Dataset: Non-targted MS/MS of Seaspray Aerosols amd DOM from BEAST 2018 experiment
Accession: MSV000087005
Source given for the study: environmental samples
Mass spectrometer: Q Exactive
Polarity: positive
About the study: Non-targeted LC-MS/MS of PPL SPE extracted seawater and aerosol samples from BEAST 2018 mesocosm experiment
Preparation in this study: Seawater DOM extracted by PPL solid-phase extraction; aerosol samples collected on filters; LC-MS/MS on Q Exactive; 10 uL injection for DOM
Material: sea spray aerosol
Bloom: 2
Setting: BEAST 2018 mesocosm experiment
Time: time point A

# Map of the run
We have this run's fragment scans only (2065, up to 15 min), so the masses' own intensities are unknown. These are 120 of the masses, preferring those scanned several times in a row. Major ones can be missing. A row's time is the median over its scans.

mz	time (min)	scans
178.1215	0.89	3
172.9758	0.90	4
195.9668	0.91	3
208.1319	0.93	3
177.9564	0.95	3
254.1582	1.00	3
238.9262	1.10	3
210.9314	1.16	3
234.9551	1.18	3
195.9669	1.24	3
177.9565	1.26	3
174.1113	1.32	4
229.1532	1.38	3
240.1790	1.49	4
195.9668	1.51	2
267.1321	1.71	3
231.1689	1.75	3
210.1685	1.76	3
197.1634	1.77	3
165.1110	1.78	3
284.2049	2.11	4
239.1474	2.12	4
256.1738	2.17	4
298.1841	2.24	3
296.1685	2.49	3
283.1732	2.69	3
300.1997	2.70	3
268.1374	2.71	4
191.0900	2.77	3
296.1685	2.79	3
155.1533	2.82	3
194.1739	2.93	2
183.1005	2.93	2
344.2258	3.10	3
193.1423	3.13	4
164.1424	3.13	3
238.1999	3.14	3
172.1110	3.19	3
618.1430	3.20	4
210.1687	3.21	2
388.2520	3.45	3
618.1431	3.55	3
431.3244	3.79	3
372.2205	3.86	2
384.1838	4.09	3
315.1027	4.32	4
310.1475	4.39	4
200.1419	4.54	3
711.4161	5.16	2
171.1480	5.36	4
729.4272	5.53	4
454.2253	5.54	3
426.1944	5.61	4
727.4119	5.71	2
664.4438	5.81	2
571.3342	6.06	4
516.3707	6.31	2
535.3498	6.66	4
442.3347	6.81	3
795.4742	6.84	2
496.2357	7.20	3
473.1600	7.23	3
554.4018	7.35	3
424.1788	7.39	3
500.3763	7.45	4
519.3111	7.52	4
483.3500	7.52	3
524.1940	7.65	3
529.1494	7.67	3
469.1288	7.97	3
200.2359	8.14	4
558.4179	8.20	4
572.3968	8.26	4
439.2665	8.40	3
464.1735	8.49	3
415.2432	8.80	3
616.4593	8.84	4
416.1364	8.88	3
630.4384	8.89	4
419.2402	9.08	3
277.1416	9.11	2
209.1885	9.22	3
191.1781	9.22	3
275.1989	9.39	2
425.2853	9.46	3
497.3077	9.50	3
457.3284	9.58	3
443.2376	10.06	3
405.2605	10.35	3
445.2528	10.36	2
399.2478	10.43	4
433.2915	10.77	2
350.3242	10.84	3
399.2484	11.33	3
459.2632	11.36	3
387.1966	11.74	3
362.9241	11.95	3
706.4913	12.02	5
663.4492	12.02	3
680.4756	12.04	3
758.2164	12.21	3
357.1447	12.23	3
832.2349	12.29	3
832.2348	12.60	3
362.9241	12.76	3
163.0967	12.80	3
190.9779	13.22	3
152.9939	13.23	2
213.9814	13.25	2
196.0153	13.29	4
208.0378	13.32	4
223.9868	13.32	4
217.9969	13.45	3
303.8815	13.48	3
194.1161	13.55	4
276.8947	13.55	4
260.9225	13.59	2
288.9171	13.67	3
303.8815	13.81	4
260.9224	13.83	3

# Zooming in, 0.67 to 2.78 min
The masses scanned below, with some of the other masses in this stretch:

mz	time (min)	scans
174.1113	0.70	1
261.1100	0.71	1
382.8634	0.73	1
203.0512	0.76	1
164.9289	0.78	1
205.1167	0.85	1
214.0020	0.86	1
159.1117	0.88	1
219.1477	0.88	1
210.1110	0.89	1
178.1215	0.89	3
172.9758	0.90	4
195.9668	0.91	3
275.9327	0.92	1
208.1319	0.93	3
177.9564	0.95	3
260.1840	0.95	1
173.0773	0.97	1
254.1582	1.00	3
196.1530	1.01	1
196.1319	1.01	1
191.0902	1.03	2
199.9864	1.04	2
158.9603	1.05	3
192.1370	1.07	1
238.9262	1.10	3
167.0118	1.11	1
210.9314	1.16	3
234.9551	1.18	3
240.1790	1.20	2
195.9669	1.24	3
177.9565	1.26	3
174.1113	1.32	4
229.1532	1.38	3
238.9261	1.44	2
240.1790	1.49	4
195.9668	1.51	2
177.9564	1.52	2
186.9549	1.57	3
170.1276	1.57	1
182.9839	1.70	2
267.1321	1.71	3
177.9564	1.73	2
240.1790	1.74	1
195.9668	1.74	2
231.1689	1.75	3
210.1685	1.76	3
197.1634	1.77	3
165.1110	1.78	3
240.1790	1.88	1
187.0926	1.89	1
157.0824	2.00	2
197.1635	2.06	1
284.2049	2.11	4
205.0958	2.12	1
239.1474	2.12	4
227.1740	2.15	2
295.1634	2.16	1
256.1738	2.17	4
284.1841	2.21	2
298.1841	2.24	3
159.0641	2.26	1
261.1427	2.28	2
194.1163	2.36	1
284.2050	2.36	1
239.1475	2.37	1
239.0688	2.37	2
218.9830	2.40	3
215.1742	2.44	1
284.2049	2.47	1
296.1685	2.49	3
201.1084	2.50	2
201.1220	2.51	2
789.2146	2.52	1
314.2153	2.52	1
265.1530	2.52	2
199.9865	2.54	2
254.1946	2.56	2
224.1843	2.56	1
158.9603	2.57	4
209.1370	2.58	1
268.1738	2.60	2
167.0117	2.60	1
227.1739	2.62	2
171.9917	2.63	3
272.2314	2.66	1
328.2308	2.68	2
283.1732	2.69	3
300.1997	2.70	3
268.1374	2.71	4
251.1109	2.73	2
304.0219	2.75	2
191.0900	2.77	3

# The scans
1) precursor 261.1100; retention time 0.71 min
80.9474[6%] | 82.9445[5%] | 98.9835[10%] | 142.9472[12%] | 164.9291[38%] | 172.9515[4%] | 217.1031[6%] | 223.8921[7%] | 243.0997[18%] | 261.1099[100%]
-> Losses from the precursor: H2O to 243.0997.

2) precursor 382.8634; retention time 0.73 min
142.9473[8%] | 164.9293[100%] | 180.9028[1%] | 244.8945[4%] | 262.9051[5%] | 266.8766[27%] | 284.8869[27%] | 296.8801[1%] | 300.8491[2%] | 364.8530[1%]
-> Likely inorganic or metal-containing ion.

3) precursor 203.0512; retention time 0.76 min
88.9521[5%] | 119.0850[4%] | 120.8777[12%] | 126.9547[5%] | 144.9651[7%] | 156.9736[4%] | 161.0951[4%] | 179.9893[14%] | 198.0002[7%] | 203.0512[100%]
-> Not annotated.

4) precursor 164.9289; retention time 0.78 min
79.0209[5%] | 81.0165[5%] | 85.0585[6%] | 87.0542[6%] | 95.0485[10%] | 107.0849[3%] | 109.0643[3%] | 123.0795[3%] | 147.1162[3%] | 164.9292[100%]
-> No annotation.

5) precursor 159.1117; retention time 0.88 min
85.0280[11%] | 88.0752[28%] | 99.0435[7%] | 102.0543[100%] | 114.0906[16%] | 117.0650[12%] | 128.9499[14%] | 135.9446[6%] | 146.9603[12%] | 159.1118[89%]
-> Tentative composition C7H15N2O2+.
Annotated peaks:
- 85.0280 = C4H5O2+ loss of C3H10N2
- 88.0752 = C4H10NO+ loss of C3H5NO
- 99.0435 = C5H7O2+ loss of C2H8N2
- 102.0543 = C4H8NO2+ loss of C3H7N
- 114.0906 = C6H12NO+ loss of CH3NO
- 117.0650 = C4H9N2O2+ loss of C3H6
- 159.1118 = C7H15N2O2+ precursor

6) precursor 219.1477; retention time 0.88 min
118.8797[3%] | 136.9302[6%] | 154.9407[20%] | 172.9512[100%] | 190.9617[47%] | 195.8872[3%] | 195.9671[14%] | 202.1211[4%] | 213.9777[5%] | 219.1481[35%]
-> Composition C13H19N2O+; not identified further. This ion alone may not settle the call. Some main peaks are unassigned, so the spectrum may be mixed.

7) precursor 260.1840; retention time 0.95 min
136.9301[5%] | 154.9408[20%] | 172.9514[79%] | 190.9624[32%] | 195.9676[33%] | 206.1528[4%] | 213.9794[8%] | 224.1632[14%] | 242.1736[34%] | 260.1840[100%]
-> Tentative composition C13H26NO4+. This spectrum alone may not be enough to confirm it. Some main peaks are unassigned, so the spectrum may be mixed.

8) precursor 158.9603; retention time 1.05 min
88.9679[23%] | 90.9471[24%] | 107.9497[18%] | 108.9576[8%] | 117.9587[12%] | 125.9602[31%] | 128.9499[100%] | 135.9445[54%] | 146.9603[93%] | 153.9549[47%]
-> Likely inorganic or metal-containing ion.

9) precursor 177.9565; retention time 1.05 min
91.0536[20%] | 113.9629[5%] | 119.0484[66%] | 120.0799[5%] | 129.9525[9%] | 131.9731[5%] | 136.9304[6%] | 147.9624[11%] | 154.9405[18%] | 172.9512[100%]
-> Likely inorganic or metal-containing ion.

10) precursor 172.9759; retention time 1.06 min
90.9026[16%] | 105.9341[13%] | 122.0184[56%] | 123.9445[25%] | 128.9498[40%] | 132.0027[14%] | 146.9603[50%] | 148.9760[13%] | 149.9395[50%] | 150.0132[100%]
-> Likely inorganic or metal-containing ion.

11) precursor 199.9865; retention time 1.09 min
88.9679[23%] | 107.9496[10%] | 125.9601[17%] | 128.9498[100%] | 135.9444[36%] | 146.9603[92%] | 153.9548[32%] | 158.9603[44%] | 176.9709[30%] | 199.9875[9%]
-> Likely inorganic or metal-containing ion.

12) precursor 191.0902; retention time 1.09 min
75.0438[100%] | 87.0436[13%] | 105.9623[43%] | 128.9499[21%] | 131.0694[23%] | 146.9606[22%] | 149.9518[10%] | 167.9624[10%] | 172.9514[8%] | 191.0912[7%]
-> Tentative composition C8H15O5+.
Annotated peaks:
- 75.0438 = C3H7O2+ loss of C5H8O3
- 87.0436 = C4H7O2+ loss of C4H8O3
- 131.0694 = C6H11O3+ loss of C2H4O2
- 191.0912 = C8H15O5+ precursor

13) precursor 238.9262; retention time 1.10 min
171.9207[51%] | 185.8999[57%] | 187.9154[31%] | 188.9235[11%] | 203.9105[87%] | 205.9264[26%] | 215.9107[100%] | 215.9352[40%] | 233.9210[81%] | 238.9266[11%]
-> Likely inorganic or metal-containing ion.

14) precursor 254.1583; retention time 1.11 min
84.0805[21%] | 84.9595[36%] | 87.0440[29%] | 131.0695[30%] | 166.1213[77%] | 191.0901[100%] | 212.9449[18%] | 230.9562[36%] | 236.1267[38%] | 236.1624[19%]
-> Composition C10H24NO6+; not identified further. A better scan would help confirm this.

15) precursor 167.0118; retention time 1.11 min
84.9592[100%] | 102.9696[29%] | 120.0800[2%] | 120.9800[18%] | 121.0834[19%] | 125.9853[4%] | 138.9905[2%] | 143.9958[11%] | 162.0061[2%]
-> Likely inorganic or metal-containing ion.

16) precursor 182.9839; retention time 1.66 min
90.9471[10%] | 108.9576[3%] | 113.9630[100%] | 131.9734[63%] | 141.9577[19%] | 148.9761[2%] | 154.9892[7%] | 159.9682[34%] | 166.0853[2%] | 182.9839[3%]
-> Likely inorganic or metal-containing ion.

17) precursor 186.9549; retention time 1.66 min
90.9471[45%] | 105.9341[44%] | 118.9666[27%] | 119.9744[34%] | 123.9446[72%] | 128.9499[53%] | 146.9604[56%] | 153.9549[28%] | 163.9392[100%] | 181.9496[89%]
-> Likely inorganic or metal-containing ion.

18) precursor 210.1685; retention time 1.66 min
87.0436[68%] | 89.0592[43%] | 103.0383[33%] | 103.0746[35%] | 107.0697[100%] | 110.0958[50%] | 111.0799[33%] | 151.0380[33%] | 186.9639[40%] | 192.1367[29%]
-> By mass alone: 107.0697 C4H11O3+.

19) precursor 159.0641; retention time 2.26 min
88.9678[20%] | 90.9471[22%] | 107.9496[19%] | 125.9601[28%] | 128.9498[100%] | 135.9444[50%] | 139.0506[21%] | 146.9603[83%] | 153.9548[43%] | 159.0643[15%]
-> Likely inorganic or metal-containing ion.

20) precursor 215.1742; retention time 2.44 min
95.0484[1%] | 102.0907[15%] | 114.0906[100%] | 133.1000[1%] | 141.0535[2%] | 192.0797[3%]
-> C11H23N2O2+; most likely C11H22N2O2 as [M+H]+. No structure assigned.
Annotated peaks:
- 102.0907 = C5H12NO+ loss of C6H11NO
- 114.0906 = C6H12NO+ loss of C5H11NO

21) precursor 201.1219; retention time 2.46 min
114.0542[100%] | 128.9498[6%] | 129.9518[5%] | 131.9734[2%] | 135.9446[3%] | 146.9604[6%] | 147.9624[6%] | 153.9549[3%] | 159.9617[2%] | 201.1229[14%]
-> [M+H]+ of C9H16N2O3; best candidate, uncertain: dimorpholin-4-ylmethanone, O=C(N1CCOCC1)N1CCOCC1.
Annotated peaks:
- 114.0542 = C5H8NO2+ loss of C4H9NO
- 201.1229 = C9H17N2O3+ precursor
Ranked candidates for C9H16N2O3 [M+H]+:
- 0.60 dimorpholin-4-ylmethanone, O=C(N1CCOCC1)N1CCOCC1
- 0.40 other

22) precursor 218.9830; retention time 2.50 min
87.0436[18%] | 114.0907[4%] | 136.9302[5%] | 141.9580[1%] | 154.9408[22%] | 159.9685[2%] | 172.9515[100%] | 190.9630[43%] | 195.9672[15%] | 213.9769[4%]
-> Likely inorganic or metal-containing ion.

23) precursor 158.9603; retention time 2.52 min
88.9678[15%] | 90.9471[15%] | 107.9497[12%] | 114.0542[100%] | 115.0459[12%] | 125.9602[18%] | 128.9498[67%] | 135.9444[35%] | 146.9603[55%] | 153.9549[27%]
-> Likely inorganic or metal-containing ion.

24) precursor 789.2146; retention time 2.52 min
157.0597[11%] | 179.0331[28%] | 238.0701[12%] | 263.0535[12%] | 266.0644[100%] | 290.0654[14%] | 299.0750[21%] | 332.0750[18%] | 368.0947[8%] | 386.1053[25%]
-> C32H41N2O21+; most likely C32H40N2O21 as [M+H]+. No structure assigned.
Annotated peaks:
- 157.0597 = C6H9N2O3+
- 179.0331 = C9H7O4+
- 238.0701 = C11H12NO5+
- 263.0535 = C13H11O6+
- 266.0644 = C12H12NO6+
- 299.0750 = C13H15O8+
- 332.0750 = C16H14NO7+
- 368.0947 = C16H18NO9+
- 386.1053 = C16H20NO10+
Ranked candidates for C32H40N2O21 [M+H]+:
- 0.47 O=C(NC(COC(=O)C(CO)NC(=O)c1cc(C2OC(CO)C(O)C(O)C2O)cc(O)c1O)C(=O)O)c1cc(C2OC(CO)C(O)C(O)C2O)cc(O)c1O
- 0.53 other

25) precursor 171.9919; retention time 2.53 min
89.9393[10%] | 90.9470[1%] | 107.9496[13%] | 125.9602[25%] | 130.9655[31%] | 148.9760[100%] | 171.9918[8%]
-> Likely inorganic or metal-containing ion.

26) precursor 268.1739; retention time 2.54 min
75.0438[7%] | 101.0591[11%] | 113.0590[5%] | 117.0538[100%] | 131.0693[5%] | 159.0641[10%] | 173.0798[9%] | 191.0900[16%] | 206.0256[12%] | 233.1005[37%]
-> C11H26NO6+; most likely C11H22O6 as [M+NH4]+. No structure assigned.
Annotated peaks:
- 75.0438 = C3H7O2+ loss of C8H19NO4
- 101.0591 = C5H9O2+
- 113.0590 = C6H9O2+
- 117.0538 = C5H9O3+
- 131.0693 = C6H11O3+
- 173.0798 = C8H13O4+
- 191.0900 = C8H15O5+

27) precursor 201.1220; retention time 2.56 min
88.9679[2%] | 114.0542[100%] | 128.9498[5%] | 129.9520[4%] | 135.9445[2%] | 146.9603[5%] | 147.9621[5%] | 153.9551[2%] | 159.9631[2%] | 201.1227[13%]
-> [M+H]+ of C9H16N2O3; best candidate, uncertain: dimorpholin-4-ylmethanone, O=C(N1CCOCC1)N1CCOCC1.
Annotated peaks:
- 114.0542 = C5H8NO2+ loss of C4H9NO
- 201.1227 = C9H17N2O3+ precursor
Ranked candidates for C9H16N2O3 [M+H]+:
- 0.60 dimorpholin-4-ylmethanone, O=C(N1CCOCC1)N1CCOCC1
- 0.40 other

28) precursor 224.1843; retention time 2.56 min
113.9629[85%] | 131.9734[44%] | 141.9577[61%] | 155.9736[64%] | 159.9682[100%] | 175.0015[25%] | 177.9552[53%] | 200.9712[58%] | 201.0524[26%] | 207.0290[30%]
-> Tentative composition C10H26NO4+. This spectrum alone may not be enough to confirm it. Some main peaks are unassigned, so the spectrum may be mixed.

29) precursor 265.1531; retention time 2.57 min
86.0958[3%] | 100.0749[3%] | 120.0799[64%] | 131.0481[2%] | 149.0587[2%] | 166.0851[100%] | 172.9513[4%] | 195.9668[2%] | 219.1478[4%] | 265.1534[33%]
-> [M+H]+ of C14H20N2O3; a weak lead is 2-(5-aminopentanoylamino)-3-phenylpropanoic acid, NCCCCC(=O)NC(Cc1ccccc1)C(=O)O or something close to it. Class: Carboxylic acids and derivatives.
Annotated peaks:
- 120.0799 = C8H10N+ loss of C6H11NO3
- 166.0851 = C9H12NO2+ loss of C5H9NO
- 265.1534 = C14H21N2O3+ precursor
Ranked candidates for C14H20N2O3 [M+H]+:
- 0.24 2-(5-aminopentanoylamino)-3-phenylpropanoic acid, NCCCCC(=O)NC(Cc1ccccc1)C(=O)O
- 0.11 2-(4-aminopentanoylamino)-3-phenylpropanoic acid, CC(N)CCC(=O)NC(Cc1ccccc1)C(=O)O
- 0.04 2-[(4-amino-2-methylbutanoyl)amino]-3-phenylpropanoic acid, CC(CCN)C(=O)NC(Cc1ccccc1)C(=O)O
- 0.61 other

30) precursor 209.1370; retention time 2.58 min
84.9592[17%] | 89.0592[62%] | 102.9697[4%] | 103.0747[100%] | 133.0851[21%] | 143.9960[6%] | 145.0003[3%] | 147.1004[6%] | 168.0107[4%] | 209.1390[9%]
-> [M+H]+ of C9H20O5, probably COCCOCCOCCOCCO.
Annotated peaks:
- 89.0592 = C4H9O2+ loss of C5H12O3
- 103.0747 = C5H11O2+ loss of C4H10O3
- 133.0851 = C6H13O3+ loss of C3H8O2
- 147.1004 = C7H15O3+ loss of C2H6O2
- 209.1390 = C9H21O5+ precursor
Ranked candidates for C9H20O5 [M+H]+:
- 0.81 COCCOCCOCCOCCO
- 0.19 other

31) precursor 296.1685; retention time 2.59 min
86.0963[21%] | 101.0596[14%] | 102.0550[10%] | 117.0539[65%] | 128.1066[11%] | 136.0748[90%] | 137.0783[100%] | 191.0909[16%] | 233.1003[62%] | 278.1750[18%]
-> Tentative composition C12H26NO7+. A better scan would help confirm this.
Annotated peaks:
- 101.0596 = C5H9O2+ loss of C7H17NO5
- 117.0539 = C5H9O3+ loss of C7H17NO4
- 191.0909 = C8H15O5+ loss of C4H11NO2
- 233.1003 = C10H17O6+

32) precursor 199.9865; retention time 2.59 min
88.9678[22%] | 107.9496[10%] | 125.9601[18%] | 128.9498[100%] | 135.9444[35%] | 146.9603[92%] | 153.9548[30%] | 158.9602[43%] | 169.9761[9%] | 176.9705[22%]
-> Likely inorganic or metal-containing ion.

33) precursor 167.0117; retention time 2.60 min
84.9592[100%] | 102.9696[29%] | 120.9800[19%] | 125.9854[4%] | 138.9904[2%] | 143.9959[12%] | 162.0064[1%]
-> Likely inorganic or metal-containing ion.

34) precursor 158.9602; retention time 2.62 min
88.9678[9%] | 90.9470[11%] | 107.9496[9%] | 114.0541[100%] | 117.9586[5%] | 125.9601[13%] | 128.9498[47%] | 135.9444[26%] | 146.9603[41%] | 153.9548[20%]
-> Likely inorganic or metal-containing ion.

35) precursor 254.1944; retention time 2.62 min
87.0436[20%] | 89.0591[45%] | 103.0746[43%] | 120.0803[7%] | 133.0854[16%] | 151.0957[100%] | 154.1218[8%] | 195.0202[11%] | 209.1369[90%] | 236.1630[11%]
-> Tentative composition C11H28NO5+. Class: Organooxygen compounds.
Annotated peaks:
- 87.0436 = C4H7O2+
- 89.0591 = C4H9O2+
- 103.0746 = C5H11O2+
- 133.0854 = C6H13O3+
- 151.0957 = C6H15O4+ loss of C5H13NO
- 154.1218 = C9H16NO+
- 209.1369 = C9H21O5+ loss of C2H7N

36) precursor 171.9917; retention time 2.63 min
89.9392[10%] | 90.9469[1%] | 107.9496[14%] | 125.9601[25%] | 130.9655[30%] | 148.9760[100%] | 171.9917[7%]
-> Likely inorganic or metal-containing ion.

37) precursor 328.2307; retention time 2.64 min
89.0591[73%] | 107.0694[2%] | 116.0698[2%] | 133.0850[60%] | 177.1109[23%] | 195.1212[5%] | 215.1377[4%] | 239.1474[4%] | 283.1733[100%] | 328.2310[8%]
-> [M+NH4]+ of C14H30O7; best candidate, uncertain: CCOCCOCCOCCOCCOCCOCCO. Class: Organooxygen compounds.
Annotated peaks:
- 89.0591 = C4H9O2+
- 133.0850 = C6H13O3+
- 177.1109 = C8H17O4+
- 195.1212 = C8H19O5+ loss of C6H15NO2
- 239.1474 = C10H23O6+ loss of C4H11NO
- 283.1733 = C12H27O7+ loss of C2H7N
- 328.2310 = C14H34NO7+ precursor
Ranked candidates for C14H30O7 [M+NH4]+:
- 0.63 CCOCCOCCOCCOCCOCCOCCO
- 0.37 other

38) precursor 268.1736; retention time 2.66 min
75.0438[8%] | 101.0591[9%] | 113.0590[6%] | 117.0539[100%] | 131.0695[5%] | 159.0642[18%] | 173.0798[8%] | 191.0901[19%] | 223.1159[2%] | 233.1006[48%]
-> C11H26NO6+; most likely C11H22O6 as [M+NH4]+. No structure assigned.
Annotated peaks:
- 75.0438 = C3H7O2+ loss of C8H19NO4
- 101.0591 = C5H9O2+
- 113.0590 = C6H9O2+
- 117.0539 = C5H9O3+
- 131.0695 = C6H11O3+
- 173.0798 = C8H13O4+
- 191.0901 = C8H15O5+

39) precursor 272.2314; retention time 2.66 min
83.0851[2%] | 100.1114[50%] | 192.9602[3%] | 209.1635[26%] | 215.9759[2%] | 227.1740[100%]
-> Losses from the precursor: C2H7N to 227.1740. Tentative formulas, best first: C14H30N3O2+, score 0.76. The first would be C14H29N3O2 as [M+H]+. Under C14H30N3O2+: fragment formulas: 227.1740 C12H23N2O2+, 209.1635 C12H21N2O+, 100.1114 C6H14N+.

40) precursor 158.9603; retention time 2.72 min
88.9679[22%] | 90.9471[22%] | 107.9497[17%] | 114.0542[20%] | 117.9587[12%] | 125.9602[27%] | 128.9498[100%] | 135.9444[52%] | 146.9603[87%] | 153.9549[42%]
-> Likely inorganic or metal-containing ion.

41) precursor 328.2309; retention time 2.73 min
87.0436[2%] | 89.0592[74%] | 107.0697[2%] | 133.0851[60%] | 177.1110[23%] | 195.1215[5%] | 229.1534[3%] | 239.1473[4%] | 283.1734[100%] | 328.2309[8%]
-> [M+NH4]+ of C14H30O7; best candidate, uncertain: CCOCCOCCOCCOCCOCCOCCO. Class: Organooxygen compounds.
Annotated peaks:
- 89.0592 = C4H9O2+
- 133.0851 = C6H13O3+
- 177.1110 = C8H17O4+
- 195.1215 = C8H19O5+ loss of C6H15NO2
- 283.1734 = C12H27O7+ loss of C2H7N
- 328.2309 = C14H34NO7+ precursor
Ranked candidates for C14H30O7 [M+NH4]+:
- 0.63 CCOCCOCCOCCOCCOCCOCCO
- 0.37 other

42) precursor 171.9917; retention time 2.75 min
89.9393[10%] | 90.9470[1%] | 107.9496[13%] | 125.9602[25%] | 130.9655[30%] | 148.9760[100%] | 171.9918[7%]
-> Likely inorganic or metal-containing ion.

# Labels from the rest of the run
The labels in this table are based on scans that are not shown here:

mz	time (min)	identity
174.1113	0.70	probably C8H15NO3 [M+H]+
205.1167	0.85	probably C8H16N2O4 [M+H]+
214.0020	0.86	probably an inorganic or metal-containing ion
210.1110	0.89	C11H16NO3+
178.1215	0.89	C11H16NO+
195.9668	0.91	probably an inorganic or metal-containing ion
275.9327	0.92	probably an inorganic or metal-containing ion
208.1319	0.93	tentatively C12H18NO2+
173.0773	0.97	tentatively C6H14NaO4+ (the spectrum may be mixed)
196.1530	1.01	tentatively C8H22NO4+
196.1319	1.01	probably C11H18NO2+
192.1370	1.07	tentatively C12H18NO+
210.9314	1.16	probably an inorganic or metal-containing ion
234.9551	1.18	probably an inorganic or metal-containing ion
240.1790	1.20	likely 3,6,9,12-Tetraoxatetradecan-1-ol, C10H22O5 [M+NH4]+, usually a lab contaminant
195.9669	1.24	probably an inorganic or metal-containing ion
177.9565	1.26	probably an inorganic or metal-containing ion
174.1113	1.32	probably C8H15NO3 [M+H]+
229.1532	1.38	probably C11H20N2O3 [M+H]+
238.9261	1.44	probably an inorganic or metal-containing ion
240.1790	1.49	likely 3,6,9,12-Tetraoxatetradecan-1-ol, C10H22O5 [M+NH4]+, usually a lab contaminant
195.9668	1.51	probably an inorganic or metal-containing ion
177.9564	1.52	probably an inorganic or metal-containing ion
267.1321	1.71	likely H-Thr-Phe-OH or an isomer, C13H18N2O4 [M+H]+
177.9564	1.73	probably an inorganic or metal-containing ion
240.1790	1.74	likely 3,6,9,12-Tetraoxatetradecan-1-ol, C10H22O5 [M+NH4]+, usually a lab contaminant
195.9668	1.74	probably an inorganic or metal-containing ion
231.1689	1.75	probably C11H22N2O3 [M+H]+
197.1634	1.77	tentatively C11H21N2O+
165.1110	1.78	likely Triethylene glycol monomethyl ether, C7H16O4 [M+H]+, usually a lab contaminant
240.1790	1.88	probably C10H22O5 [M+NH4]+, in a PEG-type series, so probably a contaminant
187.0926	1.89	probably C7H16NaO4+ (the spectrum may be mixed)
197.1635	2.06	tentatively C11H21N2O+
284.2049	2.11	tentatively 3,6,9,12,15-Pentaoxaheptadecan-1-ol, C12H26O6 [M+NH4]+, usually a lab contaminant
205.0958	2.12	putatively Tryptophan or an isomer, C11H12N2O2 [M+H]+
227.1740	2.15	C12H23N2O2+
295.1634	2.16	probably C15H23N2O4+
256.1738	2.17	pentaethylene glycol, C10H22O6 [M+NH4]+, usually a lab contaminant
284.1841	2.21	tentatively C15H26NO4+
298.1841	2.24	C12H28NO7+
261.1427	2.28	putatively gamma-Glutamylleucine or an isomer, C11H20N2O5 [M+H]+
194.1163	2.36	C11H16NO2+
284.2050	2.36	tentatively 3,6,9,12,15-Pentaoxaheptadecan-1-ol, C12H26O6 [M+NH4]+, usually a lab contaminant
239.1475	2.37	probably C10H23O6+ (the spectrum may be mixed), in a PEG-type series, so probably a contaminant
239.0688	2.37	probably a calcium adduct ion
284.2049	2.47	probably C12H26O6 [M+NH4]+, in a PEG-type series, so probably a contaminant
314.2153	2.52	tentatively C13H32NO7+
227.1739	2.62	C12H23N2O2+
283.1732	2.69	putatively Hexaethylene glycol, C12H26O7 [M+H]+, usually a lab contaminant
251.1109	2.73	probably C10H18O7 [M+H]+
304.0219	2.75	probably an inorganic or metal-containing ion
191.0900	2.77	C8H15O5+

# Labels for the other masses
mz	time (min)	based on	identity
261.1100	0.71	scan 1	unknown
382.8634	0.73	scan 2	probably an inorganic or metal-containing ion
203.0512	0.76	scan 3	unknown
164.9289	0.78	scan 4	unknown
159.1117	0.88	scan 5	tentatively C7H15N2O2+
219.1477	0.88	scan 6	probably C13H19N2O+ (the spectrum may be mixed)
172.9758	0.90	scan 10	probably an inorganic or metal-containing ion
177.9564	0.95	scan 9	probably an inorganic or metal-containing ion
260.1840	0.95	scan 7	tentatively C13H26NO4+ (the spectrum may be mixed)
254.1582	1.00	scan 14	probably C10H24NO6+
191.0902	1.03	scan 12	tentatively C8H15O5+
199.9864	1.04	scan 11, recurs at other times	probably an inorganic or metal-containing ion (perhaps background, or a peak's tail)
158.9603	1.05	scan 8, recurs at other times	probably an inorganic or metal-containing ion (perhaps background, or a peak's tail)
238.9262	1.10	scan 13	probably an inorganic or metal-containing ion
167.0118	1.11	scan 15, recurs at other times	probably an inorganic or metal-containing ion (perhaps background, or a peak's tail)
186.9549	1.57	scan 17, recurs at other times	probably an inorganic or metal-containing ion (perhaps background, or a peak's tail)
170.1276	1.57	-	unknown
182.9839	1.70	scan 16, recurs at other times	probably an inorganic or metal-containing ion (perhaps background, or a peak's tail)
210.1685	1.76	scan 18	unknown
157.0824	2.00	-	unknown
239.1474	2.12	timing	probably [M+H]+ of the molecule that gives 256.1738 (pentaethylene glycol), usually a lab contaminant
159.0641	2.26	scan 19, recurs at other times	probably an inorganic or metal-containing ion (perhaps background, or a peak's tail)
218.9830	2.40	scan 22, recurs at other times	probably an inorganic or metal-containing ion (perhaps background, or a peak's tail)
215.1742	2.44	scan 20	probably C11H22N2O2 [M+H]+
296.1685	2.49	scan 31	tentatively C12H26NO7+
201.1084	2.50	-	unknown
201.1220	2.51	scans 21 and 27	tentatively dimorpholin-4-ylmethanone, C9H16N2O3 [M+H]+, usually a lab contaminant
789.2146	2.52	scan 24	probably C32H40N2O21 [M+H]+
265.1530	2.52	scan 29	tentatively 2-(5-aminopentanoylamino)-3-phenylpropanoic acid or an isomer, C14H20N2O3 [M+H]+
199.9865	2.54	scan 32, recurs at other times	probably an inorganic or metal-containing ion (perhaps background, or a peak's tail)
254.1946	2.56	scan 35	tentatively C11H28NO5+
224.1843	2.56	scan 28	tentatively C10H26NO4+ (the spectrum may be mixed)
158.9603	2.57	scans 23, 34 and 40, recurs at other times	probably an inorganic or metal-containing ion (perhaps background, or a peak's tail)
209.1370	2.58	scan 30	likely COCCOCCOCCOCCO, C9H20O5 [M+H]+, usually a lab contaminant
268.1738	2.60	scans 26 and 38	probably C11H22O6 [M+NH4]+
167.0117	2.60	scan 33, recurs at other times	probably an inorganic or metal-containing ion (perhaps background, or a peak's tail)
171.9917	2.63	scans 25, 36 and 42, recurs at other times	probably an inorganic or metal-containing ion (perhaps background, or a peak's tail)
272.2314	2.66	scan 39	unknown
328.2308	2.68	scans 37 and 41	tentatively CCOCCOCCOCCOCCOCCOCCO, C14H30O7 [M+NH4]+, usually a lab contaminant
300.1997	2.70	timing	probably [M+NH4]+ of the molecule that gives 283.1732 (putatively Hexaethylene glycol), usually a lab contaminant
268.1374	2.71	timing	probably [M+NH4]+ of the molecule that gives 251.1109 (C10H18O7)

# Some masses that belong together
- At 2.17 min, 2 masses probably come from one molecule, pentaethylene glycol (C10H22O6), usually a lab contaminant: 256.1738 [M+NH4]+ and 239.1474 [M+H]+.
- At 2.69 min, 2 masses probably come from one molecule, putatively Hexaethylene glycol (C12H26O7), usually a lab contaminant: 283.1732 [M+H]+ and 300.1997 [M+NH4]+.
- At 2.73 min, 2 masses probably come from one molecule, C10H18O7: 251.1109 [M+H]+ and 268.1374 [M+NH4]+.